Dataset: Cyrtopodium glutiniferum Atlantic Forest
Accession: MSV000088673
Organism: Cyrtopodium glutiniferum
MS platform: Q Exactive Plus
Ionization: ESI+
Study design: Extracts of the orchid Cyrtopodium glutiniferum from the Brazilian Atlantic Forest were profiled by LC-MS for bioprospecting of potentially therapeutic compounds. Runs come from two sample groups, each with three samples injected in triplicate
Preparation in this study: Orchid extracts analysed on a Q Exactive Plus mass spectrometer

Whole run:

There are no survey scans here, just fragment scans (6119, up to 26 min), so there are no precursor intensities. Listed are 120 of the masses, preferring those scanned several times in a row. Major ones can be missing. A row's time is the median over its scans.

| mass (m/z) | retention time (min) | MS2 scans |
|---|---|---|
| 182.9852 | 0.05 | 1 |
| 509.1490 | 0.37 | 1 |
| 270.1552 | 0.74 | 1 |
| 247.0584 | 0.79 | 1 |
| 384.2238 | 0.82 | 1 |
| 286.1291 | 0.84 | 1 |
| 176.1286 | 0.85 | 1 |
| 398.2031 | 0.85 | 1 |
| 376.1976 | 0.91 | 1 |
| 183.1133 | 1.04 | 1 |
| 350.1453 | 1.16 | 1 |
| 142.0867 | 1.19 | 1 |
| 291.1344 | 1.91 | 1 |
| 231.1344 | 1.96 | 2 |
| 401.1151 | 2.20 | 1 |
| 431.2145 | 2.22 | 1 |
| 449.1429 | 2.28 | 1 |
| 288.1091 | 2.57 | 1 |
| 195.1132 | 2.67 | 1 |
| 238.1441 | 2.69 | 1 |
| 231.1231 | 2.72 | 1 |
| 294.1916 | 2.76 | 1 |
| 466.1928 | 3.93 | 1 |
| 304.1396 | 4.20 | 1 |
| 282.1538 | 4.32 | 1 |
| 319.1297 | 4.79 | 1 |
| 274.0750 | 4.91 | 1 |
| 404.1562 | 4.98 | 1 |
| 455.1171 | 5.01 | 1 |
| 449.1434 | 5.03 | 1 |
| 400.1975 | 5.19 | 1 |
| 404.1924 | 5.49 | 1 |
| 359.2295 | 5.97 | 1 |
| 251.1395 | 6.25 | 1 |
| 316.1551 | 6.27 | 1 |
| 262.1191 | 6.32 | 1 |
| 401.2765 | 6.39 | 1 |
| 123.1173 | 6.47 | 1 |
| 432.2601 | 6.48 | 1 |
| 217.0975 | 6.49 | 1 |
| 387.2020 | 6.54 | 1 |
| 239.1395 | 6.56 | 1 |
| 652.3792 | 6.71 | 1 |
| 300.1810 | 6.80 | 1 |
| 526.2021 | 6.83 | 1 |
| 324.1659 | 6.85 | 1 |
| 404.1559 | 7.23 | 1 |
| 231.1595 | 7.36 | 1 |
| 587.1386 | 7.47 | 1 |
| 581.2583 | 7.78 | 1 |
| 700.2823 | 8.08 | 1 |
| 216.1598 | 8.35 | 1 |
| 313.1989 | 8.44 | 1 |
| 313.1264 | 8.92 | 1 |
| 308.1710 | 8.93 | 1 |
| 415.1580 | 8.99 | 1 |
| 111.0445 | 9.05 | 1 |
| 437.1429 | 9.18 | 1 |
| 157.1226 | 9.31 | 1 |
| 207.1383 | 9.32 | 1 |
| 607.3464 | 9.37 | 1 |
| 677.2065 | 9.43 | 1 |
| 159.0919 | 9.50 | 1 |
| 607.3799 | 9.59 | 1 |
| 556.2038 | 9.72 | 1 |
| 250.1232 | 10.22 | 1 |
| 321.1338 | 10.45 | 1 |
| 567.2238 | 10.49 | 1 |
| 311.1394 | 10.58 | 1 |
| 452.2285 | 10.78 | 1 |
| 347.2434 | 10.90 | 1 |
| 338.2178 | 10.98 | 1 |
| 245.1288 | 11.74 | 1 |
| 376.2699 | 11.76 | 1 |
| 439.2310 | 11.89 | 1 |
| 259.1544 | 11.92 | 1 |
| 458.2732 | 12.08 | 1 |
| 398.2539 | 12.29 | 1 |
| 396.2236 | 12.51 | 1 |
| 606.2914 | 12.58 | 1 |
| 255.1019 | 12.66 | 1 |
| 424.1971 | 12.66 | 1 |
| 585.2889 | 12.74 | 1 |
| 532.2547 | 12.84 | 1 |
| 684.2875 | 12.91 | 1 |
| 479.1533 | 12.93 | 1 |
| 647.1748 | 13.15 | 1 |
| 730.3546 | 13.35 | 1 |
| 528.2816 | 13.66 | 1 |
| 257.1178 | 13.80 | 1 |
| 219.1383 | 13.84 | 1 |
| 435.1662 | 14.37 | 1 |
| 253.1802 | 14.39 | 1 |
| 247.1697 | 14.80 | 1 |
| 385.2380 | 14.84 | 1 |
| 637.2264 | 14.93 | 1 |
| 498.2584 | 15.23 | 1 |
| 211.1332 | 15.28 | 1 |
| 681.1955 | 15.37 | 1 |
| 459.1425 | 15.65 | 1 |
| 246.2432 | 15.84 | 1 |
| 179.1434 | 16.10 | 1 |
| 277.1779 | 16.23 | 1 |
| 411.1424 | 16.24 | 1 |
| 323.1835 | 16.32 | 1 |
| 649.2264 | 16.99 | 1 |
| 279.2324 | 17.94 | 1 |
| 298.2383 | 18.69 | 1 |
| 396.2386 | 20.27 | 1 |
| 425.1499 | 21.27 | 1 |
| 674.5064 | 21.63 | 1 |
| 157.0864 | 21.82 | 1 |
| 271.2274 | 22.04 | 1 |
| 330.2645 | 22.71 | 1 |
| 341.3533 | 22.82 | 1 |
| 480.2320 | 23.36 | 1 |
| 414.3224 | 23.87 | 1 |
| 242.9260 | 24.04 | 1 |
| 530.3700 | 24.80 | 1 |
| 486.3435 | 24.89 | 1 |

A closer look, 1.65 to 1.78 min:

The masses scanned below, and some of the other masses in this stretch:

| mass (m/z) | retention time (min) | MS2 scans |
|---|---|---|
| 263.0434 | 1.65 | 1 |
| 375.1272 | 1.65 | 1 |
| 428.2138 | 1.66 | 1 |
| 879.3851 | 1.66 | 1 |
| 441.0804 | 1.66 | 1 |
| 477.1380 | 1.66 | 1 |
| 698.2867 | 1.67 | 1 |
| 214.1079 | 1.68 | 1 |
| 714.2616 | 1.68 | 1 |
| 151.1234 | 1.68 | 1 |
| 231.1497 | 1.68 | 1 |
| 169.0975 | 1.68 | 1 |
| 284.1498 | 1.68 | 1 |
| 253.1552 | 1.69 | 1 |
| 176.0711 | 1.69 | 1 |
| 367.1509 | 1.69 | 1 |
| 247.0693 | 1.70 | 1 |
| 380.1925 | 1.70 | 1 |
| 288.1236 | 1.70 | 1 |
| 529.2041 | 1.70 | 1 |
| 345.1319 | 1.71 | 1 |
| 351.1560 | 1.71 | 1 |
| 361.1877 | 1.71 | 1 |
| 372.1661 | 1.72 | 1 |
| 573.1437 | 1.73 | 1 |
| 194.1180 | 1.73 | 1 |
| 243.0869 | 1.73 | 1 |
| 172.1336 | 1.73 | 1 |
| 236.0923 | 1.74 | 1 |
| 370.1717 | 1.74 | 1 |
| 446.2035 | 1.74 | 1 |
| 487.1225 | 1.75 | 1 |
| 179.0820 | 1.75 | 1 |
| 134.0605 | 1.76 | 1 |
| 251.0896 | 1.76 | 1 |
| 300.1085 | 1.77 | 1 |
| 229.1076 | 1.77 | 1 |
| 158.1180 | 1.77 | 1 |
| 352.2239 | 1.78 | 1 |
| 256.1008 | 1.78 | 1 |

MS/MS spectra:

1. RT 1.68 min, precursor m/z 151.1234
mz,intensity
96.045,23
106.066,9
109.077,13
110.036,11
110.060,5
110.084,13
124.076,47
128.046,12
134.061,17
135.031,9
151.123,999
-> Best ion formula, uncertain: C9H15N2+. The call may need more than this one scan.

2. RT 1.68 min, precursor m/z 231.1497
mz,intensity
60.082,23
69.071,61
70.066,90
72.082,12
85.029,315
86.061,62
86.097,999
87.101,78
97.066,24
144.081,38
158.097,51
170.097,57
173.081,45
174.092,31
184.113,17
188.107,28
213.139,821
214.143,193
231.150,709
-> C14H19N2O+; most likely C14H18N2O as [M+H]+. No structure assigned.
Peak formulas, by exact mass:
  69.071 = C5H9+
  70.066 = C4H8N+
  86.061 = C4H8NO+
  86.097 = C5H12N+
  158.097 = C11H12N+
  170.097 = C12H12N+
  213.139 = C14H17N2+
  231.150 = precursor

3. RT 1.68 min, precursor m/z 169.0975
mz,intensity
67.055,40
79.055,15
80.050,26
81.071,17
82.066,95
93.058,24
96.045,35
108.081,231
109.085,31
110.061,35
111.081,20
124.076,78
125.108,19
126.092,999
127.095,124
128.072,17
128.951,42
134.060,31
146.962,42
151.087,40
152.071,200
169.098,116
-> The ion is C8H13N2O2+.
Peak formulas, by exact mass:
  82.066 = C5H8N+
  108.081 = C7H10N+
  124.076 = C7H10NO+
  126.092 = C7H12NO+
  151.087 = C8H11N2O+
  152.071 = C8H10NO2+
  169.098 = precursor

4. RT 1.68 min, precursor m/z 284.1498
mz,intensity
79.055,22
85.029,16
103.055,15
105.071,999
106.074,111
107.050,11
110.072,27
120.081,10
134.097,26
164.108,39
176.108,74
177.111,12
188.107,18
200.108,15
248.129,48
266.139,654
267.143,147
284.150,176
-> Tentatively 3,4,5,6-tetrahydroxy-2-(2-phenylethylamino)hexanal, O=CC(NCCc1ccccc1)C(O)C(O)C(O)CO or a related isomer (C14H21NO5, [M+H]+).
Candidates for C14H21NO5 [M+H]+, with the chance of each:
  3,4,5,6-tetrahydroxy-2-(2-phenylethylamino)hexanal, O=CC(NCCc1ccccc1)C(O)C(O)C(O)CO, p=10%
  OCC1OC(O)C(NCCc2ccccc2)C(O)C1O (in silico), p=4%
  none of these, p=86%
Peak formulas, by exact mass:
  105.071 = C8H9+
  176.108 = C11H14NO+
  248.129 = C14H18NO3+
  266.139 = C14H20NO4+
  284.150 = precursor

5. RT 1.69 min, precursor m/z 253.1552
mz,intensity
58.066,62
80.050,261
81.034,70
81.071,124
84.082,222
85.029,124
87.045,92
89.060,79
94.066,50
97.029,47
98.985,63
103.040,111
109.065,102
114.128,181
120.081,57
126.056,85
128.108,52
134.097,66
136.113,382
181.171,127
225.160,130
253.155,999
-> Best ion formula, uncertain: C13H21N2O3+. The call may need more than this one scan.
Candidates for C13H20N2O3 [M+H]+, with the chance of each:
  N-(4-aminobutyl)-3-(3,4-dihydroxyphenyl)propanimidic acid, NCCCCNC(=O)CCc1ccc(O)c(O)c1, p=41%
  none of these, p=59%
Peak formulas, by exact mass:
  58.066 = C3H8N+
  80.050 = C5H6N+
  81.034 = C5H5O+
  81.071 = C6H9+
  84.082 = C5H10N+
  85.029 = C4H5O2+
  87.045 = C4H7O2+
  94.066 = C6H8N+
  97.029 = C5H5O2+
  103.040 = C4H7O3+
  109.065 = C7H9O+
  114.128 = C7H16N+
  120.081 = C8H10N+
  126.056 = C6H8NO2+
  128.108 = C7H14NO+
  134.097 = C9H12N+
  136.113 = C9H14N+
  181.171 = C11H21N2+
  253.155 = precursor

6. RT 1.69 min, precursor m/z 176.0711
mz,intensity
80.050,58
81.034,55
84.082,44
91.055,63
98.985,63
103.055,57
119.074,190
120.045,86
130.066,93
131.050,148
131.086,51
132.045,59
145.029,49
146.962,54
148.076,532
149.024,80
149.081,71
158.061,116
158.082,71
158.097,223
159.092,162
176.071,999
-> The ion is C10H10NO2+.
Peak formulas, by exact mass:
  80.050 = C5H6N+
  81.034 = C5H5O+
  91.055 = C7H7+
  103.055 = C8H7+
  119.074 = C8H9N+•
  120.045 = C7H6NO+
  130.066 = C9H8N+
  131.050 = C9H7O+
  132.045 = C8H6NO+
  145.029 = C9H5O2+
  148.076 = C9H10NO+
  158.061 = C10H8NO+
  176.071 = precursor

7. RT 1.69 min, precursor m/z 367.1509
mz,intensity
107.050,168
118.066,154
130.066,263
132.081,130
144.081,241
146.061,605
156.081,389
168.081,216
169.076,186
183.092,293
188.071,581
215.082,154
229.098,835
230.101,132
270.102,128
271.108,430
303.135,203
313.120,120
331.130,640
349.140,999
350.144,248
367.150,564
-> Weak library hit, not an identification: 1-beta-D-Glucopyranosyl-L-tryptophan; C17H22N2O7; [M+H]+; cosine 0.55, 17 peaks. Tentative formulas, best first: C17H23N2O7+ 0.87. The first would be C17H22N2O7 as [M+H]+. Assuming C17H23N2O7+: fragment formulas: 349.140 C17H21N2O6+, 331.130 C17H19N2O5+, 313.120 C17H17N2O4+, 303.135 C16H19N2O4+, 271.108 C15H15N2O3+, 229.098 C13H13N2O2+, 215.082 C12H11N2O2+, 188.071 C11H10NO2+, 183.092 C12H11N2+, 169.076 C11H9N2+, 168.081 C12H10N+, 156.081 C11H10N+, 146.061 C9H8NO+, 144.081 C10H10N+, 132.081 C9H10N+, 130.066 C9H8N+, 118.066 C8H8N+, 107.050 C7H7O+. Neutral losses: H2O to 349.140, 2 H2O to 331.130, 3 H2O to 313.120.

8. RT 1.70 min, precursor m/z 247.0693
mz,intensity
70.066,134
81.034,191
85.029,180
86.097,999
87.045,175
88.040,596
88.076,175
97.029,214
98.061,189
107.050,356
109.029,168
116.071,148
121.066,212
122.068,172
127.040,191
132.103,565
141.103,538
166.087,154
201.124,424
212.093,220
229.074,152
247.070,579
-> The ion is C10H12N2NaO4+. This ion alone may not settle the call.

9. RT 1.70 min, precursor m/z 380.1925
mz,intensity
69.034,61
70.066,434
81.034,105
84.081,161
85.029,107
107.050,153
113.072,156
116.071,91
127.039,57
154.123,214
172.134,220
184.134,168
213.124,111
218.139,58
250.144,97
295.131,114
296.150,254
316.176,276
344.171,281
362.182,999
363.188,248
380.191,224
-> C16H30NO9+; most likely C16H29NO9 as [M+H]+. No structure assigned.
Peak formulas, by exact mass:
  69.034 = C4H5O+
  70.066 = C4H8N+
  81.034 = C5H5O+
  84.081 = C5H10N+
  85.029 = C4H5O2+
  107.050 = C7H7O+
  116.071 = C5H10NO2+
  127.039 = C6H7O3+
  154.123 = C9H16NO+
  172.134 = C9H18NO2+
  184.134 = C10H18NO2+
  218.139 = C10H20NO4+
  344.171 = C16H26NO7+
  362.182 = C16H28NO8+
  380.191 = precursor

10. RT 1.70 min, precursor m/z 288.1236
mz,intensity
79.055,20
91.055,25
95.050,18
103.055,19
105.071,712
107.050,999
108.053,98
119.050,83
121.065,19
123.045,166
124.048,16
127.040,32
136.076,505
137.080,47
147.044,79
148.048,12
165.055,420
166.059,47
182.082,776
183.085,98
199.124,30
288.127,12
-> C16H18NO4+; most likely C16H17NO4 as [M+H]+. No structure assigned.
Peak formulas, by exact mass:
  105.071 = C8H9+
  107.050 = C7H7O+
  119.050 = C8H7O+
  123.045 = C7H7O2+
  136.076 = C8H10NO+
  147.044 = C9H7O2+
  165.055 = C9H9O3+
  182.082 = C9H12NO3+
  288.127 = precursor

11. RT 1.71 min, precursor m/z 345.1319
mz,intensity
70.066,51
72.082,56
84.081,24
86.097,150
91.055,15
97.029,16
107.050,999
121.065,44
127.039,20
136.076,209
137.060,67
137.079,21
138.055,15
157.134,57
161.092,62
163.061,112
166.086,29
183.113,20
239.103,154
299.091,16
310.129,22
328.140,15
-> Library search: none. No formula scored well. Fragments with one fitting formula: 163.061 C6H11O5+, 136.076 C8H10NO+, 107.050 C7H7O+, 86.097 C5H12N+, 72.082 C4H10N+, 70.066 C4H8N+. Often a marker: 136.076 (tyrosine immonium), 86.097 (leucine or isoleucine immonium); isomers are possible.

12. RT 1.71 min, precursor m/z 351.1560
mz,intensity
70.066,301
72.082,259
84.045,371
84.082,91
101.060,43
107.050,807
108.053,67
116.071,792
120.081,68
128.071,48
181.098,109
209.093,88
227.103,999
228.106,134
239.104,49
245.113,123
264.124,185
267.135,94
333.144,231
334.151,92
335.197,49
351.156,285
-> Best ion formula, uncertain: C17H23N2O6+.
Peak formulas, by exact mass:
  70.066 = C4H8N+
  72.082 = C4H10N+
  84.045 = C4H6NO+
  84.082 = C5H10N+
  101.060 = C5H9O2+
  107.050 = C7H7O+
  116.071 = C5H10NO2+
  120.081 = C8H10N+
  128.071 = C6H10NO2+
  181.098 = C9H13N2O2+
  209.093 = C10H13N2O3+
  227.103 = C10H15N2O4+
  239.104 = C11H15N2O4+
  264.124 = C14H18NO4+
  267.135 = C13H19N2O4+
  351.156 = precursor

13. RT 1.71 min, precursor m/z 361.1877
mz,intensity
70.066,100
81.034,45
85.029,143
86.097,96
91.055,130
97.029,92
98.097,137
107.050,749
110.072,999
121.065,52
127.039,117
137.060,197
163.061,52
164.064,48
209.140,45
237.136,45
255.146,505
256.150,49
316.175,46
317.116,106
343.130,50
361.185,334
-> C18H25N4O4+; most likely C18H24N4O4 as [M+H]+. No structure assigned.
Peak formulas, by exact mass:
  70.066 = C4H8N+
  81.034 = C5H5O+
  85.029 = C4H5O2+
  86.097 = C5H12N+
  91.055 = C7H7+
  97.029 = C5H5O2+
  98.097 = C6H12N+
  107.050 = C7H7O+
  110.072 = C5H8N3+
  121.065 = C8H9O+
  127.039 = C6H7O3+
  137.060 = C8H9O2+
  209.140 = C10H17N4O+
  237.136 = C11H17N4O2+
  255.146 = C11H19N4O3+
  361.185 = precursor

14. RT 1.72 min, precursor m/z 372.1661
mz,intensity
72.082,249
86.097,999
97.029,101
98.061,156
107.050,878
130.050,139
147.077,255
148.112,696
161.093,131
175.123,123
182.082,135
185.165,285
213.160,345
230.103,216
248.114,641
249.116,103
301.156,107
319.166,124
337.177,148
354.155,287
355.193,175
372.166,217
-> Best ion formula, uncertain: C17H26NO8+.
Peak formulas, by exact mass:
  72.082 = C4H10N+
  86.097 = C5H12N+
  97.029 = C5H5O2+
  98.061 = C5H8NO+
  107.050 = C7H7O+
  130.050 = C5H8NO3+
  148.112 = C10H14N+
  182.082 = C9H12NO3+
  230.103 = C10H16NO5+
  248.114 = C10H18NO6+
  372.166 = precursor

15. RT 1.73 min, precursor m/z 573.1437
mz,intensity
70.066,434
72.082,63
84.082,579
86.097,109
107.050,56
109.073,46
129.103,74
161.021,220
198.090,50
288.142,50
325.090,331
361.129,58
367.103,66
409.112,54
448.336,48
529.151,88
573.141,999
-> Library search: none. No formula scored well. Fragments with one fitting formula: 129.103 C6H13N2O+, 107.050 C7H7O+, 86.097 C5H12N+, 84.082 C5H10N+, 72.082 C4H10N+, 70.066 C4H8N+. Often a marker: 86.097 (leucine or isoleucine immonium), 84.082 (lysine or pipecolate immonium), 70.066 (proline immonium); isomers are possible.

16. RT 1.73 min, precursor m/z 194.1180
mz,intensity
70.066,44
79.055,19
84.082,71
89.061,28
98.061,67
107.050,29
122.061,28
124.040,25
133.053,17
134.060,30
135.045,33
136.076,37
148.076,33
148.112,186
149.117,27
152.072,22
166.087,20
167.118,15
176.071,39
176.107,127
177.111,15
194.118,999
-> C11H16NO2+; most likely C11H15NO2 as [M+H]+. No structure assigned.
Candidates for C11H15NO2 [M+H]+, with the chance of each:
  N,N-Dimethyl-phenylalanine, CN(C)C(Cc1ccccc1)C(=O)O, p=13%
  none of these, p=87%
Peak formulas, by exact mass:
  70.066 = C4H8N+
  79.055 = C6H7+
  84.082 = C5H10N+
  98.061 = C5H8NO+
  107.050 = C7H7O+
  122.061 = C7H8NO+
  124.040 = C6H6NO2+
  134.060 = C8H8NO+
  135.045 = C8H7O2+
  136.076 = C8H10NO+
  148.076 = C9H10NO+
  148.112 = C10H14N+
  152.072 = C8H10NO2+
  166.087 = C9H12NO2+
  176.107 = C11H14NO+
  194.118 = precursor

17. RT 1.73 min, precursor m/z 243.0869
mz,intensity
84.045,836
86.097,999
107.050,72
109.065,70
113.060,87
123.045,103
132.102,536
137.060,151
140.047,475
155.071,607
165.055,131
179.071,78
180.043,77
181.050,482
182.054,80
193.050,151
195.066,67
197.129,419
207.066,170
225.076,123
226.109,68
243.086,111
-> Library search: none. No formula scored well. Neutral losses: 2 H2O to 207.066. Fragments with one fitting formula: 155.071 C8H11O3+, 123.045 C7H7O2+, 113.060 C6H9O2+, 109.065 C7H9O+, 107.050 C7H7O+, 84.045 C4H6NO+. Often a marker: 84.045 (glutamate or glutamine fragment); isomers are possible.

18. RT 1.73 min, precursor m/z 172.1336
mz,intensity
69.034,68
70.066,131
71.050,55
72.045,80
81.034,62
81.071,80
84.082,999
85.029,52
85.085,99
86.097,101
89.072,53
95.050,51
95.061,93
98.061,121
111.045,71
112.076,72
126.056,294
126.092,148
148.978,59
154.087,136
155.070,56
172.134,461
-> The ion is C9H18NO2+.
Peak formulas, by exact mass:
  69.034 = C4H5O+
  70.066 = C4H8N+
  71.050 = C4H7O+
  72.045 = C3H6NO+
  81.034 = C5H5O+
  81.071 = C6H9+
  84.082 = C5H10N+
  85.029 = C4H5O2+
  86.097 = C5H12N+
  95.050 = C6H7O+
  98.061 = C5H8NO+
  112.076 = C6H10NO+
  126.092 = C7H12NO+
  172.134 = precursor

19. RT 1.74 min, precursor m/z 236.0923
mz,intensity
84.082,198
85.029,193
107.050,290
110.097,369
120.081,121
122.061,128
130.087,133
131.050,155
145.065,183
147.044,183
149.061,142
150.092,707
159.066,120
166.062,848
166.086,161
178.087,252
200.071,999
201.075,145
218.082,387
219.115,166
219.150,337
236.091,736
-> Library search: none. No formula scored well. Neutral losses: H2O to 218.082, 2 H2O to 200.071, C3H2O3 to 150.092, C5H7NO3 to 107.050. Fragments with one fitting formula: 159.066 C7H11O4+, 150.092 C9H12NO+, 130.087 C6H12NO2+, 122.061 C7H8NO+, 120.081 C8H10N+, 110.097 C7H12N+, 107.050 C7H7O+, 85.029 C4H5O2+, 84.082 C5H10N+. Often a marker: 84.082 (lysine or pipecolate immonium); isomers are possible.

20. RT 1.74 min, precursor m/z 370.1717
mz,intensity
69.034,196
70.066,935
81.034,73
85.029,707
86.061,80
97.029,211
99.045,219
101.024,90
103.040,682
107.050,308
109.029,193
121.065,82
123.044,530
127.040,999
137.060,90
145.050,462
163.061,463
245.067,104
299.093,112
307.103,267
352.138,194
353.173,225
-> The ion is C14H28NO10+.
Peak formulas, by exact mass:
  69.034 = C4H5O+
  81.034 = C5H5O+
  85.029 = C4H5O2+
  97.029 = C5H5O2+
  99.045 = C5H7O2+
  101.024 = C4H5O3+
  103.040 = C4H7O3+
  107.050 = C7H7O+
  109.029 = C6H5O2+
  121.065 = C8H9O+
  123.044 = C7H7O2+
  127.040 = C6H7O3+
  137.060 = C8H9O2+
  145.050 = C6H9O4+
  163.061 = C6H11O5+

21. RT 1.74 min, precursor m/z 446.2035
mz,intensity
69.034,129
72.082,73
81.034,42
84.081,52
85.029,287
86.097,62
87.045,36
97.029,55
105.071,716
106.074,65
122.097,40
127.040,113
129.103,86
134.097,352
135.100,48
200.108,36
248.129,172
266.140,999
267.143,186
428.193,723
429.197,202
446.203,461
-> The ion is C20H32NO10+. Class: Organooxygen compounds.
Peak formulas, by exact mass:
  69.034 = C4H5O+
  72.082 = C4H10N+
  81.034 = C5H5O+
  84.081 = C5H10N+
  85.029 = C4H5O2+
  86.097 = C5H12N+
  97.029 = C5H5O2+
  105.071 = C8H9+
  127.040 = C6H7O3+
  134.097 = C9H12N+
  248.129 = C14H18NO3+
  266.140 = C14H20NO4+
  428.193 = C20H30NO9+
  446.203 = precursor

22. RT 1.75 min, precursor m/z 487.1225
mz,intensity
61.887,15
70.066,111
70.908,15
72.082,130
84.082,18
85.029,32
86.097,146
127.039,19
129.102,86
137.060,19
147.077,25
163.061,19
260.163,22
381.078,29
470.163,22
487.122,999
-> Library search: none. No formula scored well. Fragments with one fitting formula: 163.061 C6H11O5+, 147.077 C5H11N2O3+, 129.102 C6H13N2O+, 127.039 C6H7O3+, 86.097 C5H12N+, 85.029 C4H5O2+, 84.082 C5H10N+, 72.082 C4H10N+, 70.066 C4H8N+. Often a marker: 86.097 (leucine or isoleucine immonium), 70.066 (proline immonium); isomers are possible.

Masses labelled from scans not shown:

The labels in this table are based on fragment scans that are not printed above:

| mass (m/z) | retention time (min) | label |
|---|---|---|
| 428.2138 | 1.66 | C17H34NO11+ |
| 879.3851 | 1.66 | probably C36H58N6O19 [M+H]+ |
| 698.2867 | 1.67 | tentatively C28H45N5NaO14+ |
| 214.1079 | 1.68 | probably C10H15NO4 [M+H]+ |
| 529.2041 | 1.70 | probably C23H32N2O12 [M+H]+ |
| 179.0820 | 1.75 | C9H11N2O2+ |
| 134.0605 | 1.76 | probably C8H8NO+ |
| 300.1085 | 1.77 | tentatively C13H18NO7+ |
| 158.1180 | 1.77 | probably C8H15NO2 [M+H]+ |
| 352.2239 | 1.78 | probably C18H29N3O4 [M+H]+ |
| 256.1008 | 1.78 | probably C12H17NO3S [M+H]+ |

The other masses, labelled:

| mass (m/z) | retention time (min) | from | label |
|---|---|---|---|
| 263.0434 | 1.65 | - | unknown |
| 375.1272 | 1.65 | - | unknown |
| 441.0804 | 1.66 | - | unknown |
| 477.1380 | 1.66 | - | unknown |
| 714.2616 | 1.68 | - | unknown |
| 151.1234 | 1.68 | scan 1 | tentatively C9H15N2+ |
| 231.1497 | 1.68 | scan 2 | probably C14H18N2O [M+H]+ |
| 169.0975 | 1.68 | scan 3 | C8H13N2O2+ |
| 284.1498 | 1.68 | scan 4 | tentatively 3,4,5,6-tetrahydroxy-2-(2-phenylethylamino)hexanal or an isomer, C14H21NO5 [M+H]+ |
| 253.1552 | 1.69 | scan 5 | tentatively C13H21N2O3+ |
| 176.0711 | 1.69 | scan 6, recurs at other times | C10H10NO2+ (perhaps background, or a peak's tail) |
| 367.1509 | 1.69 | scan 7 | unknown |
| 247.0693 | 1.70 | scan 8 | probably C10H12N2NaO4+ |
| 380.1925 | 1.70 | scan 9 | probably C16H29NO9 [M+H]+ |
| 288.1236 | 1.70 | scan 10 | probably C16H17NO4 [M+H]+ |
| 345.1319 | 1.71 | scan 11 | unknown |
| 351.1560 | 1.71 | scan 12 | tentatively C17H23N2O6+ |
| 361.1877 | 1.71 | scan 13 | probably C18H24N4O4 [M+H]+ |
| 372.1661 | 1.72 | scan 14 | tentatively C17H26NO8+ |
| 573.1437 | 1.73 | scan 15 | unknown |
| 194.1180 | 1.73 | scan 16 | probably C11H15NO2 [M+H]+ |
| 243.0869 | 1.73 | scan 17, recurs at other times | unknown (perhaps background, or a peak's tail) |
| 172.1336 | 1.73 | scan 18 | C9H18NO2+ |
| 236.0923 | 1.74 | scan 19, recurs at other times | unknown (perhaps background, or a peak's tail) |
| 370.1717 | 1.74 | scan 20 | C14H28NO10+ |
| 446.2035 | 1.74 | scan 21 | C20H32NO10+ |
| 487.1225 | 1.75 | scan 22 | unknown |
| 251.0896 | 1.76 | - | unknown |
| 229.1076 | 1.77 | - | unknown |